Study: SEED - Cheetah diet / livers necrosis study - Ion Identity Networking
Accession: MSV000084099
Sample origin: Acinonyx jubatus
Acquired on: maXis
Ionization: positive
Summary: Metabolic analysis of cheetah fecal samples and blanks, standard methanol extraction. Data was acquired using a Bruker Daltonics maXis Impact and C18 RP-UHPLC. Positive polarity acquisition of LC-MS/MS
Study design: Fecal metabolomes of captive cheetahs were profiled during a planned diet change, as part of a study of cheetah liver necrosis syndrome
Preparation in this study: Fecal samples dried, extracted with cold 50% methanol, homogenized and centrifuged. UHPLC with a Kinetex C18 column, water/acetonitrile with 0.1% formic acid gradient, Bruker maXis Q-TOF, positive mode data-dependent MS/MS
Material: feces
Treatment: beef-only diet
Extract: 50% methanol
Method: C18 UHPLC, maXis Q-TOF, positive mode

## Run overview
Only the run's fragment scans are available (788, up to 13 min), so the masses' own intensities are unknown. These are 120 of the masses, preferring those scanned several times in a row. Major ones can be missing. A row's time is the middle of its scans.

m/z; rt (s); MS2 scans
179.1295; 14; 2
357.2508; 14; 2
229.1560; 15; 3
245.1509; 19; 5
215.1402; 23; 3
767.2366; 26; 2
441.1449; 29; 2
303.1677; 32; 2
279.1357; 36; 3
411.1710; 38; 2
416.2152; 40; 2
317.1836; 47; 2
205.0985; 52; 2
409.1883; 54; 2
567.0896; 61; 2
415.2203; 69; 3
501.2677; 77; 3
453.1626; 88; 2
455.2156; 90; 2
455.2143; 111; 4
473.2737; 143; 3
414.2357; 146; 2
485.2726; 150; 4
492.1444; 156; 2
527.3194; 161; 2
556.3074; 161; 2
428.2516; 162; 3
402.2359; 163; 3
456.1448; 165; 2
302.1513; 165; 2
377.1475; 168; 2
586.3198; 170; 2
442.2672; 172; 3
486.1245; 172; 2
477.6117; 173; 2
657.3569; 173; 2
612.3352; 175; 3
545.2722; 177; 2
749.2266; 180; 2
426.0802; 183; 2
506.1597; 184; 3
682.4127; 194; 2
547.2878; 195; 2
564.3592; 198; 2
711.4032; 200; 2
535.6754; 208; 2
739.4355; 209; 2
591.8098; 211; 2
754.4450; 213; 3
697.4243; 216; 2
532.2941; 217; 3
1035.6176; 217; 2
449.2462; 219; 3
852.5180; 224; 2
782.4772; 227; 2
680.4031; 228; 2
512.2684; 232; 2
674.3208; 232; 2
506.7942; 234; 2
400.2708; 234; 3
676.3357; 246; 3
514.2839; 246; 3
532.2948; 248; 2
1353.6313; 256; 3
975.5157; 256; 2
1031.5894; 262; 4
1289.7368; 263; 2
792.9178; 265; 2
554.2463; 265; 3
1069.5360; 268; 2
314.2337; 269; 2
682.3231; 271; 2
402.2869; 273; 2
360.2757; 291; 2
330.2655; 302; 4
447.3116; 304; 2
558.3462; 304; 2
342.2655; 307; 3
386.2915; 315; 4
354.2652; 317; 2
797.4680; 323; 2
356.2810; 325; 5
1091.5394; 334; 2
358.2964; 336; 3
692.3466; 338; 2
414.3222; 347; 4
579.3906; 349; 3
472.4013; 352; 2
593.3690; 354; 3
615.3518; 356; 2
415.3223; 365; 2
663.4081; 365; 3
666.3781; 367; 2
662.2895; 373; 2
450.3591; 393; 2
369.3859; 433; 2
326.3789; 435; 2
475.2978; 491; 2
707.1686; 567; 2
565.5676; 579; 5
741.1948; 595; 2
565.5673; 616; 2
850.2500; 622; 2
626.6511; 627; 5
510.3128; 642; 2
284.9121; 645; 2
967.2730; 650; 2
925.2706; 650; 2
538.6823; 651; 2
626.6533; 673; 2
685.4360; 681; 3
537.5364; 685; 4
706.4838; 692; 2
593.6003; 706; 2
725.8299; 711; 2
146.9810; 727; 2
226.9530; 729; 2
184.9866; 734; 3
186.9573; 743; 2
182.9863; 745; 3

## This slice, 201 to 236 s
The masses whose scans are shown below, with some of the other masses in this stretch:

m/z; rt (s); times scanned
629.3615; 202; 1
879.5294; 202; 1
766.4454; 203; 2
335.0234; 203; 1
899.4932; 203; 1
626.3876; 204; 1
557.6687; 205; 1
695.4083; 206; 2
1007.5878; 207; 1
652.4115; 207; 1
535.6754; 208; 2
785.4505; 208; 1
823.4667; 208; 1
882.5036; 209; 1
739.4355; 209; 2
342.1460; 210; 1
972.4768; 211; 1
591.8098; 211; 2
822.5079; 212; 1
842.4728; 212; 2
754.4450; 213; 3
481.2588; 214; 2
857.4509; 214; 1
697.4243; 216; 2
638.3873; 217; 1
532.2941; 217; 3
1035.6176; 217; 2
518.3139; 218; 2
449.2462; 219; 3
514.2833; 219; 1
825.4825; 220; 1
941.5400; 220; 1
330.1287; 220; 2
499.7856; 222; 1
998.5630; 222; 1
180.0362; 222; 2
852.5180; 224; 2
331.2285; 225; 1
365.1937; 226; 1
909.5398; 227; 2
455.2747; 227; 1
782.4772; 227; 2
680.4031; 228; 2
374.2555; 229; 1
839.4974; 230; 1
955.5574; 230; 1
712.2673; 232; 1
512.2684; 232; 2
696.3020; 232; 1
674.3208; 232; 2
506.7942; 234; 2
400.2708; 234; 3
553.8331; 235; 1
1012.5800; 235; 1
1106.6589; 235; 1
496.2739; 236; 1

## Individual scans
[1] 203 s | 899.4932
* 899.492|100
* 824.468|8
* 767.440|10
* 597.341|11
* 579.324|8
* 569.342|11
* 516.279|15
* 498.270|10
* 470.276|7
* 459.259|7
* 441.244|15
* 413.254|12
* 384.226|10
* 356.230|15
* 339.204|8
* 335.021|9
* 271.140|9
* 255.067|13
Precursor loses C2H5NO2 to 824.468. No formula scored well. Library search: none.

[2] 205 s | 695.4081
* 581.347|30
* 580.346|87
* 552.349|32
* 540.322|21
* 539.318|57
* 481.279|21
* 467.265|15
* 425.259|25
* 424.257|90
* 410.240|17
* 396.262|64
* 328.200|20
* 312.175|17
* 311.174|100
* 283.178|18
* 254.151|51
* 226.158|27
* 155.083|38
Best ion formula, uncertain: C32H55N8O9+.
Peaks: m/z 155.083 C7H11N2O2+; m/z 254.151 C12H20N3O3+; m/z 552.349 C26H46N7O6+

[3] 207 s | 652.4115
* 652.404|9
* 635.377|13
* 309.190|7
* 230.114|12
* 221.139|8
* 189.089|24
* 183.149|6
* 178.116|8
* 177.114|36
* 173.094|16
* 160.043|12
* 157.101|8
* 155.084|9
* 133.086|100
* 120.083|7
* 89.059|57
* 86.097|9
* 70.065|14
Likely HO-PEG14-OH, OCCOCCOCCOCCOCCOCCOCCOCCOCCOCCOCCOCCOCCOCCO (C28H58O15, [M+NH4]+). Likely class: Organooxygen compounds.
Structure candidates for C28H58O15 [M+NH4]+, most likely first: HO-PEG14-OH, OCCOCCOCCOCCOCCOCCOCCOCCOCCOCCOCCOCCOCCOCCO (0.85); other (0.15)
Peaks: m/z 89.059 C4H9O2+ (*CCOCCO); m/z 133.086 C6H13O3+ (*CCOCCOCCO); m/z 157.101 C12H13+; m/z 177.114 C8H17O4+ (*CCOCCOCCOCCO); m/z 221.139 C10H21O5+ (*CCOCCOCCOCCOCCO)

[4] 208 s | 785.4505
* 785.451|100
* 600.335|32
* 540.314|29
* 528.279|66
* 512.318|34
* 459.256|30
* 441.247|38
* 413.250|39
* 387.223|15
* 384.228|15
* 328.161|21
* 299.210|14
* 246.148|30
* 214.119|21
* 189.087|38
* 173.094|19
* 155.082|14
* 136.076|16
No formula scored well. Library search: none.

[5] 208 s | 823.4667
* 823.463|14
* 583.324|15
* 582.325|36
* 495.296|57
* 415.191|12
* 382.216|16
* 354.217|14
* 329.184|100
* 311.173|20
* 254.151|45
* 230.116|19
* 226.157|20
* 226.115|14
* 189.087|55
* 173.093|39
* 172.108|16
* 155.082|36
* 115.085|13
No formula scored well. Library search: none.

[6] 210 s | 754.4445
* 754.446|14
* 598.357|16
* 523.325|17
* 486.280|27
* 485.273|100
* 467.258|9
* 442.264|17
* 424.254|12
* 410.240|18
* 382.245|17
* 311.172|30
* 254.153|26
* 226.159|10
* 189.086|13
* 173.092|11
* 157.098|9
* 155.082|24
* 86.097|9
Small ions: 86.097 C5H12N+. No formula scored well. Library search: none.

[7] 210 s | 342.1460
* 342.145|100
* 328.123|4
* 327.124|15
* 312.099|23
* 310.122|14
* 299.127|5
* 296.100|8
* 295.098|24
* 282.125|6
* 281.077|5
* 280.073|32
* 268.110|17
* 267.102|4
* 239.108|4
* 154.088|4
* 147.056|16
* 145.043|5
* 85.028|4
Best ion formula, uncertain: C18H20N3O4+.
Peaks: m/z 85.028 C4H5O2+; m/z 147.056 C8H7N2O+; m/z 154.088 C8H12NO2+; m/z 239.108 C16H15O2+; m/z 267.102 C17H15O3+ (loss of CH5N3O); m/z 268.110 C15H14N3O2+ (loss of C3H6O2); m/z 280.073 C15H10N3O3+; m/z 282.125 C16H16N3O2+ (loss of C2H4O2); m/z 310.122 C17H16N3O3+ (loss of CH4O); m/z 312.099 C16H14N3O4+ (loss of C2H6); m/z 342.145 C18H20N3O4+ precursor

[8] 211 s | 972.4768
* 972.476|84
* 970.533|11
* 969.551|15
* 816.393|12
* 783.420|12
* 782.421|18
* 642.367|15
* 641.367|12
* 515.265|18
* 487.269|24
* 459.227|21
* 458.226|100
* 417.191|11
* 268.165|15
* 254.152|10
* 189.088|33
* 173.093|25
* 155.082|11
No formula scored well. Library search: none.

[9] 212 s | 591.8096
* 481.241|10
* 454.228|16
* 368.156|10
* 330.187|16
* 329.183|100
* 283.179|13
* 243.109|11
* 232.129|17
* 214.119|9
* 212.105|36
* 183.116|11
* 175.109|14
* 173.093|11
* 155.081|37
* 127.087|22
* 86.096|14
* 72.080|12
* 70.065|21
Small ions: 86.096 C5H12N+, 72.080 C4H10N+, 70.065 C4H8N+. Possible markers: 70.065 (proline immonium). No formula scored well. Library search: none.

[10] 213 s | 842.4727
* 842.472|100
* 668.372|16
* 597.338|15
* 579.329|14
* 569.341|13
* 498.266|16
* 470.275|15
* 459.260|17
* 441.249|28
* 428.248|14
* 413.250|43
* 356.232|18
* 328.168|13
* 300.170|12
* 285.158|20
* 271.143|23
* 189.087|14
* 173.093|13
No formula scored well. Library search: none.

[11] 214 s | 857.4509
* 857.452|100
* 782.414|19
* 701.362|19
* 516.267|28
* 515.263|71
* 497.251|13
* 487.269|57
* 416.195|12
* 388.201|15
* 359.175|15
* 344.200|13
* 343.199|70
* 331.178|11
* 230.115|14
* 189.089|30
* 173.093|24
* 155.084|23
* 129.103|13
Precursor loses C2H5NO2 to 782.414. No formula scored well. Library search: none.

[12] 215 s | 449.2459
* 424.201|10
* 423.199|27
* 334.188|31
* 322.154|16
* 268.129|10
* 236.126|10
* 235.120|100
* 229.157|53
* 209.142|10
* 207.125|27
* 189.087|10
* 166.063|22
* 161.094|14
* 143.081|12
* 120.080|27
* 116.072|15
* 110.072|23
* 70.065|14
Reads as magnesium adduct ion (MgC17H37N4O8+).

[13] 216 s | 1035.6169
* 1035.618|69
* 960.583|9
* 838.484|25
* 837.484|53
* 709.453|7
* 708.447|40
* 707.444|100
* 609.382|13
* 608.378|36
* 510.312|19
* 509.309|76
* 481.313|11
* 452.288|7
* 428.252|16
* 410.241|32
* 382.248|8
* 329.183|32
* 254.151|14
Best ion formula, uncertain: C48H83N12O13+.

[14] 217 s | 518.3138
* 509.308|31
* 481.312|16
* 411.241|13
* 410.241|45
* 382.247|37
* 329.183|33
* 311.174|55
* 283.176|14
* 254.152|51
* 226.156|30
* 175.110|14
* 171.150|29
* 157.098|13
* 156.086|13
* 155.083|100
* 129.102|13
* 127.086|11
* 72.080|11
Small ions: 72.080 C4H10N+. No formula scored well. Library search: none.

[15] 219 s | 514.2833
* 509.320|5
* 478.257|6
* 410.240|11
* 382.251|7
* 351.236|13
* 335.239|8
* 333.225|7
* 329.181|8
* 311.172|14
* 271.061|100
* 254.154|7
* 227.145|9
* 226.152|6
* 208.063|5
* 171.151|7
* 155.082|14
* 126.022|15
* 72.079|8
Best ion formula, uncertain: C26H44NO7S+. Likely class: Steroids and steroid derivatives. A better scan would help confirm this.
Structure candidates for C26H43NO7S [M+H]+, most likely first: 7-oxo-taurodeoxycholate, CC(CCC(=O)NCCS(=O)(=O)O)C1CCC2C3C(=O)CC4CC(O)CCC4(C)C3CC(O)C12C (0.29); CC(CCC(=O)NCCS(=O)(=O)O)C1CCC23C4C(CC(O)C12C)C1(C)CCC(O)CC1CC43O (0.06); CC(CCC(=O)NCCS(=O)(=O)O)C1CCC2C3C(O)CC4CC(=O)CCC4(C)C3CC(O)C12C (0.05); CC(CCC(=O)NCCS(=O)(=O)O)C1CCC2C3C(=CC(O)C12C)C1(C)CCC(O)CC1CC3O (0.04); other (0.56)
Peaks: m/z 126.022 C2H8NO3S+; m/z 227.145 C16H19O+; m/z 254.154 C17H20NO+; m/z 311.172 C17H27O3S+; m/z 329.181 C17H29O4S+; m/z 410.240 C22H36NO4S+

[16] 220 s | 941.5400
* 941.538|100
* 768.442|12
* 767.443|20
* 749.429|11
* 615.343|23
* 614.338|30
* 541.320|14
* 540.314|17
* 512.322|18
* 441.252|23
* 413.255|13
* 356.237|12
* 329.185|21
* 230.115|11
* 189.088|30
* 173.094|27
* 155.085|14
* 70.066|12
Small ions: 70.066 C4H8N+. Possible markers: 70.066 (proline immonium). No formula scored well. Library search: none.

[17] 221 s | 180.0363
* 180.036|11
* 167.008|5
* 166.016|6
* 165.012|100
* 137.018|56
No formula scored well. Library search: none.

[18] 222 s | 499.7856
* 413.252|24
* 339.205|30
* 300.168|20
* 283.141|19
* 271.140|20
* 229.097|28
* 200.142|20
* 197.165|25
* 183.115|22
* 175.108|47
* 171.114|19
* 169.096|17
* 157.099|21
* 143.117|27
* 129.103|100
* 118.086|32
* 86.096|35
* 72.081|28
Small ions: 118.086 C5H12NO2+, 86.096 C5H12N+, 72.081 C4H10N+. Possible markers: 86.096 (leucine or isoleucine immonium). No formula scored well. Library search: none.

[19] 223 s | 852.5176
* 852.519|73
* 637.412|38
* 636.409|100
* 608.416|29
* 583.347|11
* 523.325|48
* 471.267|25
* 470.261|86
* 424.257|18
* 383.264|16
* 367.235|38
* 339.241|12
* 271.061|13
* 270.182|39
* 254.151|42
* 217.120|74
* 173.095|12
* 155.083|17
Tentatively CC(C)CC(NC(=O)C(NC(=O)C1CCCN1C(=O)C(C)NC(=O)C(NC(=O)CNC(=O)C1CCCN1C(=O)C(N)C(C)C)C(C)C)C(C)O)C(=O)NC(C(=O)O)C(C)C or a related isomer (C40H69N9O11, [M+H]+).
Peaks: m/z 155.083 C7H11N2O2+; m/z 173.095 C7H13N2O3+; m/z 254.151 C12H20N3O3+; m/z 852.519 C40H70N9O11+ precursor

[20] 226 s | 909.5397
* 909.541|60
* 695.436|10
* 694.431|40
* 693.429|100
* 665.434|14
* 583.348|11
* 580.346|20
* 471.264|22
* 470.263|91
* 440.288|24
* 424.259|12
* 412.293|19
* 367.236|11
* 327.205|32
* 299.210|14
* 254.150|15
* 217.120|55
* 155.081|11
Best ion formula, uncertain: C42H73N10O12+.
Peaks: m/z 299.210 C14H27N4O3+; m/z 909.541 C42H73N10O12+ precursor

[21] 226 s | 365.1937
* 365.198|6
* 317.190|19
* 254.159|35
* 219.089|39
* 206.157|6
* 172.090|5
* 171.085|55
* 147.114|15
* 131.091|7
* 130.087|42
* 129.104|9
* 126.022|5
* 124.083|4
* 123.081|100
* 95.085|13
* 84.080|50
Ion C16H33N2O3S2+, likely [M+H]+ of C16H32N2O3S2; structure open. Likely class: Carboxylic acids and derivatives.
Structure candidates for C16H32N2O3S2 [M+H]+, most likely first: CSCCC(CCCCC(=O)NCCCCC(N)C(=O)O)SC (in silico) (0.18); other (0.82)
Peaks: m/z 84.080 C5H10N+; m/z 95.085 C7H11+; m/z 123.081 C8H11O+; m/z 126.022 C2H8NO3S+; m/z 129.104 C6H13N2O+; m/z 130.087 C6H12NO2+; m/z 147.114 C6H15N2O2+; m/z 171.085 C9H15OS+; m/z 219.089 C10H19OS2+; m/z 254.159 C14H24NOS+; m/z 317.190 C15H29N2O3S+ (loss of CH4S); m/z 365.198 C16H33N2O3S2+ precursor

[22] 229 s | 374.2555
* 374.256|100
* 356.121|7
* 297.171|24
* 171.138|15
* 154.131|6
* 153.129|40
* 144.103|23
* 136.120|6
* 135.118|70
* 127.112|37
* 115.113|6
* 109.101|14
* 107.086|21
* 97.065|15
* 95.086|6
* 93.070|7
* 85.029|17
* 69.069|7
Ion C19H36NO6+, likely [M+H]+ of C19H35NO6; structure open.
Structure candidates for C19H35NO6 [M+H]+, most likely first: CCCCCC(O)C1CCC(CC(=O)OC(CC(=O)[O-])C[N+](C)(C)C)O1 (in silico) (0.12); other (0.88)
Peaks: m/z 69.069 C5H9+; m/z 85.029 C4H5O2+; m/z 93.070 C7H9+; m/z 95.086 C7H11+; m/z 97.065 C6H9O+; m/z 107.086 C8H11+; m/z 109.101 C8H13+; m/z 115.113 C7H15O+; m/z 127.112 C8H15O+; m/z 135.118 C10H15+; m/z 144.103 C7H14NO2+; m/z 153.129 C10H17O+; m/z 171.138 C10H19O2+; m/z 297.171 C16H25O5+; m/z 374.256 C19H36NO6+ precursor

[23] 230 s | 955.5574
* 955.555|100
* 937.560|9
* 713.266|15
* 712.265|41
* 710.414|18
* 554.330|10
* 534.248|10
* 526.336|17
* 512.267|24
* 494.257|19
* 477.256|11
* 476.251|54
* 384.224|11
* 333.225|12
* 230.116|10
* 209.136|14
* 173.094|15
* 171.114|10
Best ion formula, uncertain: C46H76N8NaO12+. This ion alone may not settle the call.

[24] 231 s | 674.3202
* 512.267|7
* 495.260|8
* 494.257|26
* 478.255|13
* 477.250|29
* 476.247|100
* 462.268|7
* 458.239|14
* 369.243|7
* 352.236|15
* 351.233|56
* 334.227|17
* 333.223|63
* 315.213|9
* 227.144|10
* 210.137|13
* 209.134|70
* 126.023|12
Best ion formula, uncertain: C32H52NO12S+.
Structure candidates for C32H51NO12S [M+H]+, most likely first: CC(CCC(=O)NCCS(=O)(=O)O)C1CCC2C3C(O)CC4=CC(=O)CCC4(C)C3CC(OC3OC(CO)C(O)C(O)C3O)C12C (in silico) (0.08); CC(CCC(=O)NCCS(=O)(=O)O)C1CCC2C3C(OC4OC(CO)C(O)C(O)C4O)CC4=CC(=O)CCC4(C)C3CC(O)C12C (in silico) (0.04); other (0.88)
Peaks: m/z 126.023 C2H8NO3S+; m/z 209.134 C16H17+; m/z 227.144 C16H19O+; m/z 369.243 C24H33O3+; m/z 458.239 C22H36NO9+

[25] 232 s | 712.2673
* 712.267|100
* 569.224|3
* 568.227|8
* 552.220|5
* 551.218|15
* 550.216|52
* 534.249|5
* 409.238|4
Precursor loses C6H10O5 to 550.216. Candidate ion formulas, none certain: C29H46NO19+ 0.48. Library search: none.

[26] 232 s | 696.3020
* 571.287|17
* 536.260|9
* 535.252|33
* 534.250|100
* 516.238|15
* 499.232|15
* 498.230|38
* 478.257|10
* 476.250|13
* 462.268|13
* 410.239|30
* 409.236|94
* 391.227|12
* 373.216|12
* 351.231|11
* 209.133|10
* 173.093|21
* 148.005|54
Best ion formula, uncertain: C32H51NNaO12S+.
Structure candidates for C32H51NO12S [M+Na]+, most likely first: CC(CCC(=O)NCCS(=O)(=O)O)C1CCC2C3C(O)CC4=CC(=O)CCC4(C)C3CC(OC3OC(CO)C(O)C(O)C3O)C12C (in silico) (0.12); CC(CCC(=O)NCCS(=O)(=O)O)C1CCC2C3C(OC4OC(CO)C(O)C(O)C4O)CC4=CC(=O)CCC4(C)C3CC(O)C12C (in silico) (0.03); other (0.85)
Peaks: m/z 173.093 C10H14NaO+; m/z 534.250 C26H41NNaO7S+

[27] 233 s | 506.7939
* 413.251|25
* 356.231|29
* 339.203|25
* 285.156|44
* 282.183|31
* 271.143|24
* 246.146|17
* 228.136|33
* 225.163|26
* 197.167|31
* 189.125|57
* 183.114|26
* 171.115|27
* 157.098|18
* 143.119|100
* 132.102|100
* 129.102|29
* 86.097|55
Small ions: 86.097 C5H12N+. Possible markers: 86.097 (leucine or isoleucine immonium). No formula scored well. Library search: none.

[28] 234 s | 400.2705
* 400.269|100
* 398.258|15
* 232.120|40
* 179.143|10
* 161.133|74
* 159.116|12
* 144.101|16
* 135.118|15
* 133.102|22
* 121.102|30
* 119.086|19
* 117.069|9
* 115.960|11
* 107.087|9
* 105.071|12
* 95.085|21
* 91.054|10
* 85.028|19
Tentatively the lipid CAR 14:2;O2 (C21H37NO6, [M+H]+).
Peaks: m/z 85.028 C4H5O2+; m/z 91.054 C7H7+; m/z 95.085 C7H11+; m/z 105.071 C8H9+; m/z 107.087 C8H11+; m/z 117.069 C9H9+; m/z 119.086 C9H11+; m/z 121.102 C9H13+; m/z 133.102 C10H13+; m/z 135.118 C10H15+; m/z 144.101 C7H14NO2+; m/z 159.116 C12H15+; m/z 161.133 C12H17+; m/z 179.143 C12H19O+; m/z 232.120 C10H18NO5+; m/z 400.269 C21H38NO6+ precursor

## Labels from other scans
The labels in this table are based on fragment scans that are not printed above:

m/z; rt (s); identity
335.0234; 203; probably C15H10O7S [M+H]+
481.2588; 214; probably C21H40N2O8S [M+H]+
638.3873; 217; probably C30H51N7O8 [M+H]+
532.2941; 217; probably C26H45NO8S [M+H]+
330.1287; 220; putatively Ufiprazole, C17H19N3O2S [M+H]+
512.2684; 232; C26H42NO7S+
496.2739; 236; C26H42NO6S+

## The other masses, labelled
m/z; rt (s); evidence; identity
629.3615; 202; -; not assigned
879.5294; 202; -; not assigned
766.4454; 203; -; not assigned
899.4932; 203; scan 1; not assigned
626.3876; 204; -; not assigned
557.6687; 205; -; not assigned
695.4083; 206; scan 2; tentatively C32H55N8O9+
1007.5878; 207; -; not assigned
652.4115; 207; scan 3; likely HO-PEG14-OH, C28H58O15 [M+NH4]+, usually a lab contaminant
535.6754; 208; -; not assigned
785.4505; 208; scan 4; not assigned
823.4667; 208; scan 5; not assigned
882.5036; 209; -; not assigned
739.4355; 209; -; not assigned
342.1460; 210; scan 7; tentatively C18H20N3O4+
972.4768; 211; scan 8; not assigned
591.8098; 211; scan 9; not assigned
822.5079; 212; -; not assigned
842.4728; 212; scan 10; not assigned
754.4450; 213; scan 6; not assigned
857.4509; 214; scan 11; not assigned
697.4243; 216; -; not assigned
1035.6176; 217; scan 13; tentatively C48H83N12O13+
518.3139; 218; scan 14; not assigned
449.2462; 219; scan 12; probably a magnesium adduct ion
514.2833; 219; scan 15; tentatively C26H44NO7S+
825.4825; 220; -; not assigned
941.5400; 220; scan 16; not assigned
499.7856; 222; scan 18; not assigned
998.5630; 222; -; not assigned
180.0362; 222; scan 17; not assigned
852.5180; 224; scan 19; tentatively CC(C)CC(NC(=O)C(NC(=O)C1CCCN1C(=O)C(C)NC(=O)C(NC(=O)CNC(=O)C1CCCN1C(=O)C(N)C(C)C)C(C)C)C(C)O)C(=O)NC(C(=O)O)C(C)C or an isomer, C40H69N9O11 [M+H]+
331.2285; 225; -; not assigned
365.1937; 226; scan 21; probably C16H32N2O3S2 [M+H]+
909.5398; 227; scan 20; tentatively C42H73N10O12+
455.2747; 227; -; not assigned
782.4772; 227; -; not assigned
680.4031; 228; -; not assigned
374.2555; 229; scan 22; probably C19H35NO6 [M+H]+
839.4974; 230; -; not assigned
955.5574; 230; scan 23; tentatively C46H76N8NaO12+
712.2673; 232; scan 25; not assigned
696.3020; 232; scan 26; tentatively C32H51NNaO12S+
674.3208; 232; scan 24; tentatively C32H52NO12S+
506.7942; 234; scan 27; not assigned
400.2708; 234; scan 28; tentatively CAR 14:2;O2, C21H37NO6 [M+H]+
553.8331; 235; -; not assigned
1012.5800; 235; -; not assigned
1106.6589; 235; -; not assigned